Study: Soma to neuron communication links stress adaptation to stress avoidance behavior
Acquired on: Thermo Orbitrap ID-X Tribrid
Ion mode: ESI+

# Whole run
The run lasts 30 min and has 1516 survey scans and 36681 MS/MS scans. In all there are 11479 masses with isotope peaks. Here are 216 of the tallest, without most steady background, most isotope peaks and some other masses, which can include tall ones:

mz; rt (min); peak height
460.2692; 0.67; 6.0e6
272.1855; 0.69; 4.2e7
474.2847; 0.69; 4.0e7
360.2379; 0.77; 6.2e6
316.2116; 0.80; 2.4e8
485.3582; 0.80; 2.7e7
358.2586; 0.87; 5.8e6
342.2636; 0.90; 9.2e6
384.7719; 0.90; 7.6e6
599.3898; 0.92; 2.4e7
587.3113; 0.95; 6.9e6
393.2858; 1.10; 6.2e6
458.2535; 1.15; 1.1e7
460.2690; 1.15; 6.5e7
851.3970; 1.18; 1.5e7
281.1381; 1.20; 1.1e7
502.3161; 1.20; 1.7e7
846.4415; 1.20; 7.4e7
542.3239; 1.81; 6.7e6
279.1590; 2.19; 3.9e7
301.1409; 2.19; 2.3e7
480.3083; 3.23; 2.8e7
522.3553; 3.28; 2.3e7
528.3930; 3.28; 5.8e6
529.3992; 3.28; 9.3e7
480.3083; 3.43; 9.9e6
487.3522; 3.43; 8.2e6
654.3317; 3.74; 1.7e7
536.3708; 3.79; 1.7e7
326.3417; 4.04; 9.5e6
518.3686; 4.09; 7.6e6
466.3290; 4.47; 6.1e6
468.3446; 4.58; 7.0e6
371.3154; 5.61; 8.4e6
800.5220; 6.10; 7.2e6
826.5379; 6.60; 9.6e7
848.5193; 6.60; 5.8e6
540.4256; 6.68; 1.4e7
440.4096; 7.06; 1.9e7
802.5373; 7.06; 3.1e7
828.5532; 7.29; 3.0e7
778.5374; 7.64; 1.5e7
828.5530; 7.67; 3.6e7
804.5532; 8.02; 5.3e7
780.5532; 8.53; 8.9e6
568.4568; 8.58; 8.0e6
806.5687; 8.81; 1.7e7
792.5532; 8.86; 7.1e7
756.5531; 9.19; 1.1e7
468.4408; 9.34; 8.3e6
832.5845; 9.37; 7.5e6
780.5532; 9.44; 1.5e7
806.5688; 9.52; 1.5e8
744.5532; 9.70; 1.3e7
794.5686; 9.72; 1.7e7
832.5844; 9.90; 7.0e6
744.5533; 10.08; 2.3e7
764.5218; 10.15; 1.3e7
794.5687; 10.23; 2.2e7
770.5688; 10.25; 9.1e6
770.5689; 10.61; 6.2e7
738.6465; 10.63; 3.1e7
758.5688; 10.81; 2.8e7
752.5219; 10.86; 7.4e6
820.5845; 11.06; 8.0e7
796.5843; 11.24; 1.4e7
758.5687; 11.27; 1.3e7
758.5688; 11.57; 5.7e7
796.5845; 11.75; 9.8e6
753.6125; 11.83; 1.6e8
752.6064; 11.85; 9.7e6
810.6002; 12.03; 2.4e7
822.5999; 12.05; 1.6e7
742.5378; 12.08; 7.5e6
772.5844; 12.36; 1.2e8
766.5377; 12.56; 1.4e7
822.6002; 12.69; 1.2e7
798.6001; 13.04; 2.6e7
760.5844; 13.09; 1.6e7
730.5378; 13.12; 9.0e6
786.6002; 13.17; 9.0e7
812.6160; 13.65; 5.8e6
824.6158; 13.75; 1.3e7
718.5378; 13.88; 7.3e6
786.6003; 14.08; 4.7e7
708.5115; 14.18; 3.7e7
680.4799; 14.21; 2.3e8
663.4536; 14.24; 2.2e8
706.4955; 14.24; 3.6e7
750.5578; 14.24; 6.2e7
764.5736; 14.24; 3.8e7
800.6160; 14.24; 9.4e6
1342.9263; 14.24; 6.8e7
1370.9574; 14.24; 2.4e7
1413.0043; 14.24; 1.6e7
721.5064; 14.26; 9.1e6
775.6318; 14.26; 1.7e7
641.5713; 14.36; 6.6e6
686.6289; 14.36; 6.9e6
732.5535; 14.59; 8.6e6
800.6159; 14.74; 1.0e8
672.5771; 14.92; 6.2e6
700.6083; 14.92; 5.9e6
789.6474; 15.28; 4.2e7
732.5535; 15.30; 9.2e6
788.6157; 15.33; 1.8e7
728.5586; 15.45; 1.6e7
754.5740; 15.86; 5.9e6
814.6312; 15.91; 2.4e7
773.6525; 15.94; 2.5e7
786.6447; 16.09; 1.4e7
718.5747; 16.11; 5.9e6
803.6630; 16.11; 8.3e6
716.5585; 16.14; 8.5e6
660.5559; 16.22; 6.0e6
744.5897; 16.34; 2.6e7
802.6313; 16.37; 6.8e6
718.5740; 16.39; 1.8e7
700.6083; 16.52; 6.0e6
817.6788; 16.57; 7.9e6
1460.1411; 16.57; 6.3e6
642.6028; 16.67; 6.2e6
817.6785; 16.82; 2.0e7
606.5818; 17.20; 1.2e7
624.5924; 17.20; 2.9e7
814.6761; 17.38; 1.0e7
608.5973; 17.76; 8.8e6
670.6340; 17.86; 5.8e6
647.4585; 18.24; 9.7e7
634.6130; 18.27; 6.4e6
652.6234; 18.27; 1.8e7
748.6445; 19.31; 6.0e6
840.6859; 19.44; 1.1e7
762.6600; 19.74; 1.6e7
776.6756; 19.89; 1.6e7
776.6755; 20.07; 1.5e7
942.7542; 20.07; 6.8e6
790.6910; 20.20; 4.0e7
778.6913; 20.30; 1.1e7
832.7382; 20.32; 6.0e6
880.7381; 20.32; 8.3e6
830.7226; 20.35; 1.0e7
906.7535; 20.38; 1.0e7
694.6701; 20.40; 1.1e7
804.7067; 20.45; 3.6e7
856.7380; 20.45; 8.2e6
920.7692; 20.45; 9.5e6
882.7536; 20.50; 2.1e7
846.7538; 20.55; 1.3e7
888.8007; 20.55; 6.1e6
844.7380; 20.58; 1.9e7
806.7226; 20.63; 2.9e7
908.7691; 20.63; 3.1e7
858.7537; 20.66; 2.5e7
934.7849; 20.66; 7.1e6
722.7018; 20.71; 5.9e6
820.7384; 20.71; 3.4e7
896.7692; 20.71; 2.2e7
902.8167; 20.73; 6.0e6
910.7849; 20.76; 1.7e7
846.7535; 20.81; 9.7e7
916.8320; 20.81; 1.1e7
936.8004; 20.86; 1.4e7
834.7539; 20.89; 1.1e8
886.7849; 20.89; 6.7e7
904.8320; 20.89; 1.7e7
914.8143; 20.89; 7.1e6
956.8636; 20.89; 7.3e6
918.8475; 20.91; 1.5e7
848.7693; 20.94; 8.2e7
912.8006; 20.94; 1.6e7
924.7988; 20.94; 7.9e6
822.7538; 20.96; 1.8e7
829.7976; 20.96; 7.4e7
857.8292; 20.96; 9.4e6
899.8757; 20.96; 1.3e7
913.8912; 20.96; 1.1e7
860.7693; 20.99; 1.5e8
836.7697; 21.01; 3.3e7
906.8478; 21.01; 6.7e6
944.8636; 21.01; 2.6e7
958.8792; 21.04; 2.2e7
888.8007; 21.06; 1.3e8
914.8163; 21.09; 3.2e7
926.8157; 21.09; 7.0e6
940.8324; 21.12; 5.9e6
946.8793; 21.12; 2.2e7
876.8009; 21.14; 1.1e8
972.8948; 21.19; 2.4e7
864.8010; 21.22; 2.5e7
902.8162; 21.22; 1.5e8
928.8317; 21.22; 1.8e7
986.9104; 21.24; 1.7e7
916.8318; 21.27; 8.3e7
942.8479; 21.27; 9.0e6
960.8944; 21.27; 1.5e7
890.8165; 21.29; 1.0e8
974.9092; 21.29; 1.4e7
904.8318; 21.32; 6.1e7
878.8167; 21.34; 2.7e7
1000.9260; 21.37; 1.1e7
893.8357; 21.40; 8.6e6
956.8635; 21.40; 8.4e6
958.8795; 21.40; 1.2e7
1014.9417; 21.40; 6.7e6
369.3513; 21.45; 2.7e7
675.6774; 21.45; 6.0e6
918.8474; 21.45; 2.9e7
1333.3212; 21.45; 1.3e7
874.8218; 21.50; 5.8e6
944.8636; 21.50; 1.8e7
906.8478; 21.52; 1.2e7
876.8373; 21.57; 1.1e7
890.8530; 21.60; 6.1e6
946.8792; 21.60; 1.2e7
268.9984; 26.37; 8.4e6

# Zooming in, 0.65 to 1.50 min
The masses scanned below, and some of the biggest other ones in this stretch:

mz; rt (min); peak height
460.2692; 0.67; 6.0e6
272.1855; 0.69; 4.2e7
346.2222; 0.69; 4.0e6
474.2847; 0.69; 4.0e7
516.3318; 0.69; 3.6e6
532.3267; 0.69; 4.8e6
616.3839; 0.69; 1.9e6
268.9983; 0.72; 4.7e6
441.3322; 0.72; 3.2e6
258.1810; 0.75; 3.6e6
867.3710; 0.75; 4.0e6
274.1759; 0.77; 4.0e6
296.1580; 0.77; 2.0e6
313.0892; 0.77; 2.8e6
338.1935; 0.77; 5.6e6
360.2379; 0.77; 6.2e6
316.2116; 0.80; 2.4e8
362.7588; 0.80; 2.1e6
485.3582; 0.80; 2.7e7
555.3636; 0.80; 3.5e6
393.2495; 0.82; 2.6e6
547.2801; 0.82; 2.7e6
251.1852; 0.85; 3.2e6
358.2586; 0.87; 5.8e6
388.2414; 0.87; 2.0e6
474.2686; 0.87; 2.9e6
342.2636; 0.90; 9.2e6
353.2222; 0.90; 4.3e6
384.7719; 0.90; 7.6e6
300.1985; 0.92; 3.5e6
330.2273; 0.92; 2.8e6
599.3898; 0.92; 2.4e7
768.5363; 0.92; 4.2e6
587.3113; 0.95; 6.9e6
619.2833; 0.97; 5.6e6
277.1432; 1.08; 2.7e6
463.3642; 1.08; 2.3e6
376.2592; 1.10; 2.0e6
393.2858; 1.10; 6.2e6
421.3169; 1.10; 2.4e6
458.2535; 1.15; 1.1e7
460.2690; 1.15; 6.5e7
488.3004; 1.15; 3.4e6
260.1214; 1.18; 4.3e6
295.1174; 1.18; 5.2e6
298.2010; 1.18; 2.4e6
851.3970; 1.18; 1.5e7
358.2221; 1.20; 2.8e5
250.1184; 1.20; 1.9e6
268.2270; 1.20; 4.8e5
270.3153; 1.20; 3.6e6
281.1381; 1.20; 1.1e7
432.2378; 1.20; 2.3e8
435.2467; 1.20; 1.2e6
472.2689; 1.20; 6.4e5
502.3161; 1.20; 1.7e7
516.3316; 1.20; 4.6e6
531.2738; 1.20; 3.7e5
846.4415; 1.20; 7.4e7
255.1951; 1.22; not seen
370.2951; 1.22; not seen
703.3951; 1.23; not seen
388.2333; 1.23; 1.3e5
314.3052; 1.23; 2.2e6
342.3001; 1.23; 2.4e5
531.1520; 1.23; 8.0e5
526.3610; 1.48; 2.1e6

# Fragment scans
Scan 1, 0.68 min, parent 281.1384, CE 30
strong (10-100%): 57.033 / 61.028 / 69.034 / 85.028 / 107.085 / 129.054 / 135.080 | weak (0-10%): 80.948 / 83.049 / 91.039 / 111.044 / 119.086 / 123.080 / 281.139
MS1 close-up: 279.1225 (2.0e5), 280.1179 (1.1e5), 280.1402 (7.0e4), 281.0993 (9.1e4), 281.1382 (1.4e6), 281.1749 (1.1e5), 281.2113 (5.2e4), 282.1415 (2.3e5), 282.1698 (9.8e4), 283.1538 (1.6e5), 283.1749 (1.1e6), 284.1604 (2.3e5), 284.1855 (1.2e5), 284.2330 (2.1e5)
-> The ion is C15H21O5+.
Peak assignments: 281.139: precursor; 135.080: C9H11O+; 129.054: C6H9O3+; 123.080: C8H11O+; 119.086: C9H11+; 111.044: C6H7O2+; 107.085: C8H11+; 91.039: C3H7O3+; 85.028: C4H5O2+; 83.049: C5H7O+; 69.034: C4H5O+; 61.028: C2H5O2+; 57.033: C3H5O+
Possible structures for C15H22O6 [M+H-H2O]+ (probability): 27% Cc1ccc(C2OC(CO)C(O)C(C(O)CO)O2)cc1C; 9% Cc1ccc(C2OCC(O)C(C(O)C(O)CO)O2)cc1C; 7% Cc1ccc(C2OCC(O)C(C(O)C(O)CO)O2)c(C)c1; 57% other

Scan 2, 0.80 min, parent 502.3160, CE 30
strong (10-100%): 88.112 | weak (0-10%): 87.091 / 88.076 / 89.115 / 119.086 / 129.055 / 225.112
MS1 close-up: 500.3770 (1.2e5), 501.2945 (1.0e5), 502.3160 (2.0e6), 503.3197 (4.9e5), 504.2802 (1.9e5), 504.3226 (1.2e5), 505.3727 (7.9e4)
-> The ion is best explained as C29H44NO6+.

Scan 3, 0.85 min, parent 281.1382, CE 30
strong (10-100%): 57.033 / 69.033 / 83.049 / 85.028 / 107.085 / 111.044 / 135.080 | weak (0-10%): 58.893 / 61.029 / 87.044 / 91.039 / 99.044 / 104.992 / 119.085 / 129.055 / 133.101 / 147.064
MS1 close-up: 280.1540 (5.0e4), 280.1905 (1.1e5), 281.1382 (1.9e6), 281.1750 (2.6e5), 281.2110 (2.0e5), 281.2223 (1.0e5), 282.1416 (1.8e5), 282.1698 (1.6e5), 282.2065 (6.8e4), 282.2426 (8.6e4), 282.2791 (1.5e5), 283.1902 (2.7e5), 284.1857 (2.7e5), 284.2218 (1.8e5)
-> The ion is C15H21O5+.
Peak assignments: 147.064: C6H11O4+; 135.080: C9H11O+; 133.101: C10H13+; 129.055: C6H9O3+; 119.085: C9H11+; 111.044: C6H7O2+; 107.085: C8H11+; 91.039: C3H7O3+; 87.044: C4H7O2+; 85.028: C4H5O2+; 83.049: C5H7O+; 69.033: C4H5O+; 61.029: C2H5O2+; 57.033: C3H5O+
Possible structures for C15H22O6 [M+H-H2O]+ (probability): 27% Cc1ccc(C2OC(CO)C(O)C(C(O)CO)O2)cc1C; 9% Cc1ccc(C2OCC(O)C(C(O)C(O)CO)O2)cc1C; 7% Cc1ccc(C2OCC(O)C(C(O)C(O)CO)O2)c(C)c1; 57% other

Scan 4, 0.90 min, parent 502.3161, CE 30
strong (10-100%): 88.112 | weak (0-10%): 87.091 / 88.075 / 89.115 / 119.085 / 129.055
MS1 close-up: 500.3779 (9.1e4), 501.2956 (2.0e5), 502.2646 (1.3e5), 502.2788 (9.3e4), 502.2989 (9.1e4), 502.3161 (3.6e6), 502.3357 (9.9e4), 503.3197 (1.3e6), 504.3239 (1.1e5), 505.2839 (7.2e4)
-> Level 4: C29H44NO6+.

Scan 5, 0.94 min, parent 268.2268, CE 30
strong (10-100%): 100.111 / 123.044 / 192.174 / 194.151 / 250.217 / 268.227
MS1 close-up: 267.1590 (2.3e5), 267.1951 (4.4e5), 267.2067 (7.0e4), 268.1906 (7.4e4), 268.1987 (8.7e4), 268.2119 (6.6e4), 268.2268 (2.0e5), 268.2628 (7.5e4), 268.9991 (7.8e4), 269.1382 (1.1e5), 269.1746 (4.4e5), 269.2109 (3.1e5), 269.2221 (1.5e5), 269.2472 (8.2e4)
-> The ion is C16H30NO2+.
Peak assignments: 268.227: precursor; 250.217: C16H28NO+; 192.174: C13H22N+; 123.044: C7H7O2+; 100.111: C6H14N+

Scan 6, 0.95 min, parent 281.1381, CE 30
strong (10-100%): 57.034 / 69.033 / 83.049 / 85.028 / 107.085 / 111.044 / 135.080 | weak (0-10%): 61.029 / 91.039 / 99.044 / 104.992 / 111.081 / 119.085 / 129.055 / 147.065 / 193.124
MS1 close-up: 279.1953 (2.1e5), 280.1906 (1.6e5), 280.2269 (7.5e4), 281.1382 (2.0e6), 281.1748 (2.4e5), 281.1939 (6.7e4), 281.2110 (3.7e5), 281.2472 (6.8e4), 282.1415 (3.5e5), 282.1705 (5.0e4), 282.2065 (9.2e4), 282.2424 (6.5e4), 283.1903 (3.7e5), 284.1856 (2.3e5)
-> The ion is C15H21O5+.
Peak assignments: 135.080: C9H11O+; 129.055: C6H9O3+; 119.085: C9H11+; 111.081: C7H11O+; 111.044: C6H7O2+; 107.085: C8H11+; 91.039: C3H7O3+; 85.028: C4H5O2+; 83.049: C5H7O+; 69.033: C4H5O+; 61.029: C2H5O2+; 57.034: C3H5O+
Possible structures for C15H22O6 [M+H-H2O]+ (probability): 27% Cc1ccc(C2OC(CO)C(O)C(C(O)CO)O2)cc1C; 9% Cc1ccc(C2OCC(O)C(C(O)C(O)CO)O2)cc1C; 7% Cc1ccc(C2OCC(O)C(C(O)C(O)CO)O2)c(C)c1; 57% other

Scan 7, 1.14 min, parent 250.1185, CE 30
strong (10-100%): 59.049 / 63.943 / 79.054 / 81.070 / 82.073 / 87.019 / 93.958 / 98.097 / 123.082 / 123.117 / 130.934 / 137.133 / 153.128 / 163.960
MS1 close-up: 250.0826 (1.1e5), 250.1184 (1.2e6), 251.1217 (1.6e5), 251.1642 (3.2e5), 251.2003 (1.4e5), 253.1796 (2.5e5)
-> Best ion formula, uncertain: C12H16N3O3+.

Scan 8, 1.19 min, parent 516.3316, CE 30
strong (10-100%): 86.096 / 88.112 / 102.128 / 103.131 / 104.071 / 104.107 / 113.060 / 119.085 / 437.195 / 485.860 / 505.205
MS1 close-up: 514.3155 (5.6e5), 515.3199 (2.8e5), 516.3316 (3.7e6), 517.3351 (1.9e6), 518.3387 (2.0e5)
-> Small ions: 119.085 C9H11+, 113.060 C6H9O2+, 104.107 C5H14NO+, 104.071 C4H10NO2+, 102.128 C6H16N+, 88.112 C5H14N+, 86.096 C5H12N+. Commonly read as 104.107 (choline), though other structures fit.

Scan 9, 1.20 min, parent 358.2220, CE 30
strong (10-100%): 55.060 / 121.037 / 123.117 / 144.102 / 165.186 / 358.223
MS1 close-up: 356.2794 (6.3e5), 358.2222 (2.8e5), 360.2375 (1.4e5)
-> Best ion formula, uncertain: C18H32NO6+. Likely class: Fatty Acyls. A better scan would help confirm this.
Peak assignments: 358.223: precursor; 144.102: C7H14NO2+; 123.117: C9H15+

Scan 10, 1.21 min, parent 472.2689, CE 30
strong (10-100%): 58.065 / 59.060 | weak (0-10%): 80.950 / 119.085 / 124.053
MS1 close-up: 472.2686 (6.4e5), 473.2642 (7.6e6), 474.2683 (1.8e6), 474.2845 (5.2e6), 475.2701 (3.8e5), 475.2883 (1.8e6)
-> Small ions: 119.085 C9H11+, 59.060 C2H7N2+, 58.065 C3H8N+.

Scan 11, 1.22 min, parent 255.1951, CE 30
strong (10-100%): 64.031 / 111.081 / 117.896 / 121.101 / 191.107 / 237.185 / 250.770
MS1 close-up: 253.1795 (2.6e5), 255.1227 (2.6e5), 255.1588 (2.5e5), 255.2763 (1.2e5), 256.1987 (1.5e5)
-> Best ion formula, uncertain: C15H27O3+.
Peak assignments: 237.185: C15H25O2+; 121.101: C9H13+; 111.081: C7H11O+; 64.031: C5H4+•
Possible structures for C15H26O3 [M+H]+ (probability): 10% CC1=C2C(O)C(C(C)C)CCC2(C)C(O)CC1O; 90% other

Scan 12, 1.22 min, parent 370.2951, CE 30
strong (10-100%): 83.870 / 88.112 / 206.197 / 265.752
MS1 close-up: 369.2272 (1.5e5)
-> The ion is C21H40NO4+. Much of the strong signal is not assigned to this ion.

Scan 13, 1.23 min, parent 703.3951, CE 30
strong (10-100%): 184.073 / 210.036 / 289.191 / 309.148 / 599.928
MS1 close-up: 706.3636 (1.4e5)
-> Candidate ion formulas, none certain: C41H55N2O8+, score 0.15.

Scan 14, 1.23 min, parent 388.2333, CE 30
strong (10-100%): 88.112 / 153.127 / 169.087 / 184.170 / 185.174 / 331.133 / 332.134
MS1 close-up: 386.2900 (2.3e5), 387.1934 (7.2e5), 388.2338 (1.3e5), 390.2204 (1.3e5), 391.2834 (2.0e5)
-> Small ions: 153.127 C10H17O+, 88.112 C5H14N+.

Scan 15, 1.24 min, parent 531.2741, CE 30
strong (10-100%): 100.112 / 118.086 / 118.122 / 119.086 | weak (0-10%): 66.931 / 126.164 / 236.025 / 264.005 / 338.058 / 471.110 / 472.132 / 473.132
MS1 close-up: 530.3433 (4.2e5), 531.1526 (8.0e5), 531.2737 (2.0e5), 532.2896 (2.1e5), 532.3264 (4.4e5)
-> Small ions: 119.086 C9H11+, 118.122 C6H16NO+, 118.086 C5H12NO2+, 100.112 C6H14N+. The spectrum may be mixed.

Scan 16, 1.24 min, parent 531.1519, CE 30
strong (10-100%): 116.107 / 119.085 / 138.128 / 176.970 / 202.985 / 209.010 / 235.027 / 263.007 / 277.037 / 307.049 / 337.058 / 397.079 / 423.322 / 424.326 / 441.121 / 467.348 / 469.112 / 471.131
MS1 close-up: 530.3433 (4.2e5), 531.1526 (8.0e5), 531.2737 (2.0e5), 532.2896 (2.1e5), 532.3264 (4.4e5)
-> Losses from the precursor: C2H4O2 to 471.131. Small ions: 119.085 C9H11+, 116.107 C6H14NO+.

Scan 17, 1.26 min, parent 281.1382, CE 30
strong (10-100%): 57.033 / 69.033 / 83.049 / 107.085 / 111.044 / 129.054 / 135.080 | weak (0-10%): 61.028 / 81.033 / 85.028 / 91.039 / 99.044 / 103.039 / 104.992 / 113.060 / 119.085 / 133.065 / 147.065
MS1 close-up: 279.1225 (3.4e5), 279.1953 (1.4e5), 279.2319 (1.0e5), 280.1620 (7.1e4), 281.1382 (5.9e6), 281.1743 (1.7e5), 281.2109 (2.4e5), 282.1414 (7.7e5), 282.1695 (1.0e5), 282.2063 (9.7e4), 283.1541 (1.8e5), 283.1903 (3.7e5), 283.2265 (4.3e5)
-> The ion is C15H21O5+.
Peak assignments: 147.065: C6H11O4+; 135.080: C9H11O+; 133.065: C9H9O+; 129.054: C6H9O3+; 119.085: C9H11+; 111.044: C6H7O2+; 107.085: C8H11+; 91.039: C3H7O3+; 85.028: C4H5O2+; 83.049: C5H7O+; 69.033: C4H5O+; 61.028: C2H5O2+; 57.033: C3H5O+
Possible structures for C15H22O6 [M+H-H2O]+ (probability): 27% Cc1ccc(C2OC(CO)C(O)C(C(O)CO)O2)cc1C; 9% Cc1ccc(C2OCC(O)C(C(O)C(O)CO)O2)cc1C; 7% Cc1ccc(C2OCC(O)C(C(O)C(O)CO)O2)c(C)c1; 57% other

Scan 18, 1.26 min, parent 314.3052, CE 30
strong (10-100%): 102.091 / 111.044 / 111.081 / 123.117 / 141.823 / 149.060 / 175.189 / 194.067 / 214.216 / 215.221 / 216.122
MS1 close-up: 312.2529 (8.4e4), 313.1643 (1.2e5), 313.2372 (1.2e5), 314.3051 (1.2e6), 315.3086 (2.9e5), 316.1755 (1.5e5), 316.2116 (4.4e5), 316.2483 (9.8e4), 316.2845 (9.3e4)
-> The ion is C19H40NO2+.

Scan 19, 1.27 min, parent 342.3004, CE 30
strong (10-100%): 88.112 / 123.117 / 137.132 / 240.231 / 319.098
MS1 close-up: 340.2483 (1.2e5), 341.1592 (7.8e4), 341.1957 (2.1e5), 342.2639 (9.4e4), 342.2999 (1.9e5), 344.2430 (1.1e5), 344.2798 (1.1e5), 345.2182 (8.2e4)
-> The ion is C20H40NO3+.
Peak assignments: 137.132: C10H17+; 123.117: C9H15+; 88.112: C5H14N+

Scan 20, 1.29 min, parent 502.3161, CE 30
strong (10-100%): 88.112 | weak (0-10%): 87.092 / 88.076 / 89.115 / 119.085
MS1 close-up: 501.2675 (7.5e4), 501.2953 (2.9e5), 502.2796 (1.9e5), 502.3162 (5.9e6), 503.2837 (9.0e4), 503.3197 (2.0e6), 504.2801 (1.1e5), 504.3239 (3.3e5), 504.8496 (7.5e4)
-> Level 4: C29H44NO6+.

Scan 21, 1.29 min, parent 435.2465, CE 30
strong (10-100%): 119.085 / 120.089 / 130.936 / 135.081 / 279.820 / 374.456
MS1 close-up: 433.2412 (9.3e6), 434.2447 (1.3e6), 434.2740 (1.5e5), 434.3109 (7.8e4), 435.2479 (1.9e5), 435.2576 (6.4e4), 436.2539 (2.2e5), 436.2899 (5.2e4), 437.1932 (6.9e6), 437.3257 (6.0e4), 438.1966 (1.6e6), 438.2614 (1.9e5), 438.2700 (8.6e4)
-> Small ions: 135.081 C9H11O+, 119.085 C9H11+.

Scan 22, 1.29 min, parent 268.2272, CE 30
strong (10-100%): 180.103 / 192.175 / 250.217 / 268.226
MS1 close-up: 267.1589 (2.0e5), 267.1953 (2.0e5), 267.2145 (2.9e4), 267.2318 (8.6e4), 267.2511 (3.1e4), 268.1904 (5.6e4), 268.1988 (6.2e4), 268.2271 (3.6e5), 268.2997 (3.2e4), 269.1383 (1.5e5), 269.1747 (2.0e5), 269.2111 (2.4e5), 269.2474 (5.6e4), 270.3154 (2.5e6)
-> The ion is C16H30NO2+.
Peak assignments: 268.226: precursor; 250.217: C16H28NO+; 192.175: C13H22N+

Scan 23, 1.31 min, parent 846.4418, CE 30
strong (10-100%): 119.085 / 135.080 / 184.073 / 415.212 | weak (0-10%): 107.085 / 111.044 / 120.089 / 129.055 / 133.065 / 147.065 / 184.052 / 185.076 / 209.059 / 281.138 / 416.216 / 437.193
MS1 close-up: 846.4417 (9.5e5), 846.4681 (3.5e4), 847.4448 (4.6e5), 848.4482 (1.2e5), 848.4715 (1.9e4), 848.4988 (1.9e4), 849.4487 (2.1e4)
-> Small ions: 135.080 C9H11O+, 119.085 C9H11+.

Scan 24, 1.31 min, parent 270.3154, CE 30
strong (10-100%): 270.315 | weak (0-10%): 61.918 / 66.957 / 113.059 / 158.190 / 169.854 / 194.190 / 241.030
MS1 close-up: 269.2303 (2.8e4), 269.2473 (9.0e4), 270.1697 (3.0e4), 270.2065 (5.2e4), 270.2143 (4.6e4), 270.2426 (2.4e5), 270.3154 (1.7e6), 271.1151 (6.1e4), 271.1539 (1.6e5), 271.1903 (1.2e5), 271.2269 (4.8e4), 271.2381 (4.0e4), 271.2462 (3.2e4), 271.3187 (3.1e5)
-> Best ion formula, uncertain: C18H40N+. A better scan would help confirm this.

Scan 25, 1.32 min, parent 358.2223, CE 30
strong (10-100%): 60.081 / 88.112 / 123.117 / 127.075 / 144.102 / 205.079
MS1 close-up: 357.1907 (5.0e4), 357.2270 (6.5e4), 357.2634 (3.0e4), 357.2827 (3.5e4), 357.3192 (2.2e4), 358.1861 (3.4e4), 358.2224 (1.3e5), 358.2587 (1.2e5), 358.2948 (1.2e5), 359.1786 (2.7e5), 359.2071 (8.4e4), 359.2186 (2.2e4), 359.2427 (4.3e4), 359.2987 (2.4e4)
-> Best ion formula, uncertain: C18H32NO6+. A better scan would help confirm this. The spectrum may be mixed.
Peak assignments: 144.102: C7H14NO2+; 127.075: C7H11O2+; 123.117: C9H15+; 88.112: C5H14N+; 60.081: C3H10N+

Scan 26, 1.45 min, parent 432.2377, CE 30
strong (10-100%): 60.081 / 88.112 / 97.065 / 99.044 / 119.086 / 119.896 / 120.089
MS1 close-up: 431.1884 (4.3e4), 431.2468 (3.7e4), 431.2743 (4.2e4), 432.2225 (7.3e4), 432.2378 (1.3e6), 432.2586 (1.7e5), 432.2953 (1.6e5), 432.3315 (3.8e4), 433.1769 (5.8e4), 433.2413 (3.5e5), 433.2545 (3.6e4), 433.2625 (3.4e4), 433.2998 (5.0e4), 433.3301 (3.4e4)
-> Best ion formula, uncertain: C24H34NO6+. A better scan would help confirm this.
Peak assignments: 119.086: C9H11+; 99.044: C5H7O2+; 97.065: C6H9O+; 88.112: C5H14N+; 60.081: C3H10N+

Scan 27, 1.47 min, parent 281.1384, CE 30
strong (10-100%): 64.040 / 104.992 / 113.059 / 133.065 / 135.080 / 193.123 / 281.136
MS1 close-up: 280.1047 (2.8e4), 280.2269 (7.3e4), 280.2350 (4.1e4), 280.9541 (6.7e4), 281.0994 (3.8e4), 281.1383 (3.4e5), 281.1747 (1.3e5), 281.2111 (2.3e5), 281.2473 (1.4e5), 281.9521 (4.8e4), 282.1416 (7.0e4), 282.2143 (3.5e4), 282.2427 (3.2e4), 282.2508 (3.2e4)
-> Best ion formula, uncertain: C15H21O5+. The spectrum may be mixed.
Peak assignments: 281.136: precursor; 135.080: C9H11O+; 133.065: C9H9O+; 113.059: C6H9O2+

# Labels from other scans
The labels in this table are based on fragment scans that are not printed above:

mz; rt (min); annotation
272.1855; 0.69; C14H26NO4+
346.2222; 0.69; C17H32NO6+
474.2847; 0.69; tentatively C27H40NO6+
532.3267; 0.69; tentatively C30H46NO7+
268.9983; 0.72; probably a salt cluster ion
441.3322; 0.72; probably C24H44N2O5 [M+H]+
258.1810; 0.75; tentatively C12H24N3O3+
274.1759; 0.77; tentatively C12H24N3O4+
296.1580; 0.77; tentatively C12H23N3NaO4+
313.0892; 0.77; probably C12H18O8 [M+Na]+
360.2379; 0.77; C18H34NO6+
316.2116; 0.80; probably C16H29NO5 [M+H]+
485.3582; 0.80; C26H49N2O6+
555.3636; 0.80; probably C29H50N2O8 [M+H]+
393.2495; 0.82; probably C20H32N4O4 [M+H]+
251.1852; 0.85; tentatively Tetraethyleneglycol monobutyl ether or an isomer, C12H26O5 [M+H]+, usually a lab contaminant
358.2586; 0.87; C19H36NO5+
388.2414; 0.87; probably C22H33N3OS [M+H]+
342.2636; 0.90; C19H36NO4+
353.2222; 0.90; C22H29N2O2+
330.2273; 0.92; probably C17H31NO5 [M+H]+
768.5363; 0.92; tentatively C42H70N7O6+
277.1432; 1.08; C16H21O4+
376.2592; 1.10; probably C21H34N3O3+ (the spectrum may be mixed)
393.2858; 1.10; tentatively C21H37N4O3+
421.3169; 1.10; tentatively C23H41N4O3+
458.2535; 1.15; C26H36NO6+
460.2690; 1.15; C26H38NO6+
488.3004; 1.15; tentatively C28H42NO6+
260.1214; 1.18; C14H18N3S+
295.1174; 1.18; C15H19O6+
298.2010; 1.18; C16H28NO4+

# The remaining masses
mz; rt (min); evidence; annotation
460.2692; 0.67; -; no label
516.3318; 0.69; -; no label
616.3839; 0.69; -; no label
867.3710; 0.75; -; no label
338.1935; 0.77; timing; probably [M+Na]+ of the molecule that gives 316.2116 (C16H29NO5)
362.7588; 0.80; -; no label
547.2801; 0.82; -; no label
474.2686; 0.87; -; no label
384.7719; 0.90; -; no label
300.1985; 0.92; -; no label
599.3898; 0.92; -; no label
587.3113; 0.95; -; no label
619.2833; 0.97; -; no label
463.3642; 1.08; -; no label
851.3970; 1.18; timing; probably [2M+Na]+ of the molecule that gives 432.2378 (tentatively C24H30O6)
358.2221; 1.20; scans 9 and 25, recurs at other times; tentatively C18H32NO6+ (perhaps background, or a peak's tail)
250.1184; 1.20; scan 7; tentatively C12H16N3O3+
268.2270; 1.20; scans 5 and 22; C16H30NO2+
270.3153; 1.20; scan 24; tentatively C18H40N+
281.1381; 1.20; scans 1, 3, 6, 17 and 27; C15H21O5+
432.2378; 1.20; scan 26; tentatively C24H34NO6+, which with 851.3970 and 846.4415 fits [M+NH4]+ of C24H30O6
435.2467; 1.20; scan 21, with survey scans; probably an isotope peak of 432.2378
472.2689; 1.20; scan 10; no label
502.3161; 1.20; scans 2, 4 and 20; C29H44NO6+
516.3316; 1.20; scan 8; no label
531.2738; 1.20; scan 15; no label
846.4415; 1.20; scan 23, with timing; probably [2M+NH4]+ of the molecule that gives 432.2378 (tentatively C24H30O6)
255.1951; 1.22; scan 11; tentatively C15H27O3+ (not in the survey scan, so doubtful)
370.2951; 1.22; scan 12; probably C21H40NO4+ (the spectrum may be mixed) (not in the survey scan, so doubtful)
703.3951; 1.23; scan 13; no label
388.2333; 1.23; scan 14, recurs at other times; no label (perhaps background, or a peak's tail)
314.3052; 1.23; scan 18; probably C19H40NO2+
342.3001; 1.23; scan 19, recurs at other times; C20H40NO3+ (perhaps background, or a peak's tail)
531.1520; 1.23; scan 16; no label
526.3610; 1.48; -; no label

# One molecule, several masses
- At 0.80 min, 2 masses probably come from one molecule, C16H29NO5: 316.2116 [M+H]+ and 338.1935 [M+Na]+.
- At 1.20 min, 3 masses probably come from one molecule, C24H30O6: 432.2378 [M+NH4]+, 851.3970 [2M+Na]+ and 846.4415 [2M+NH4]+.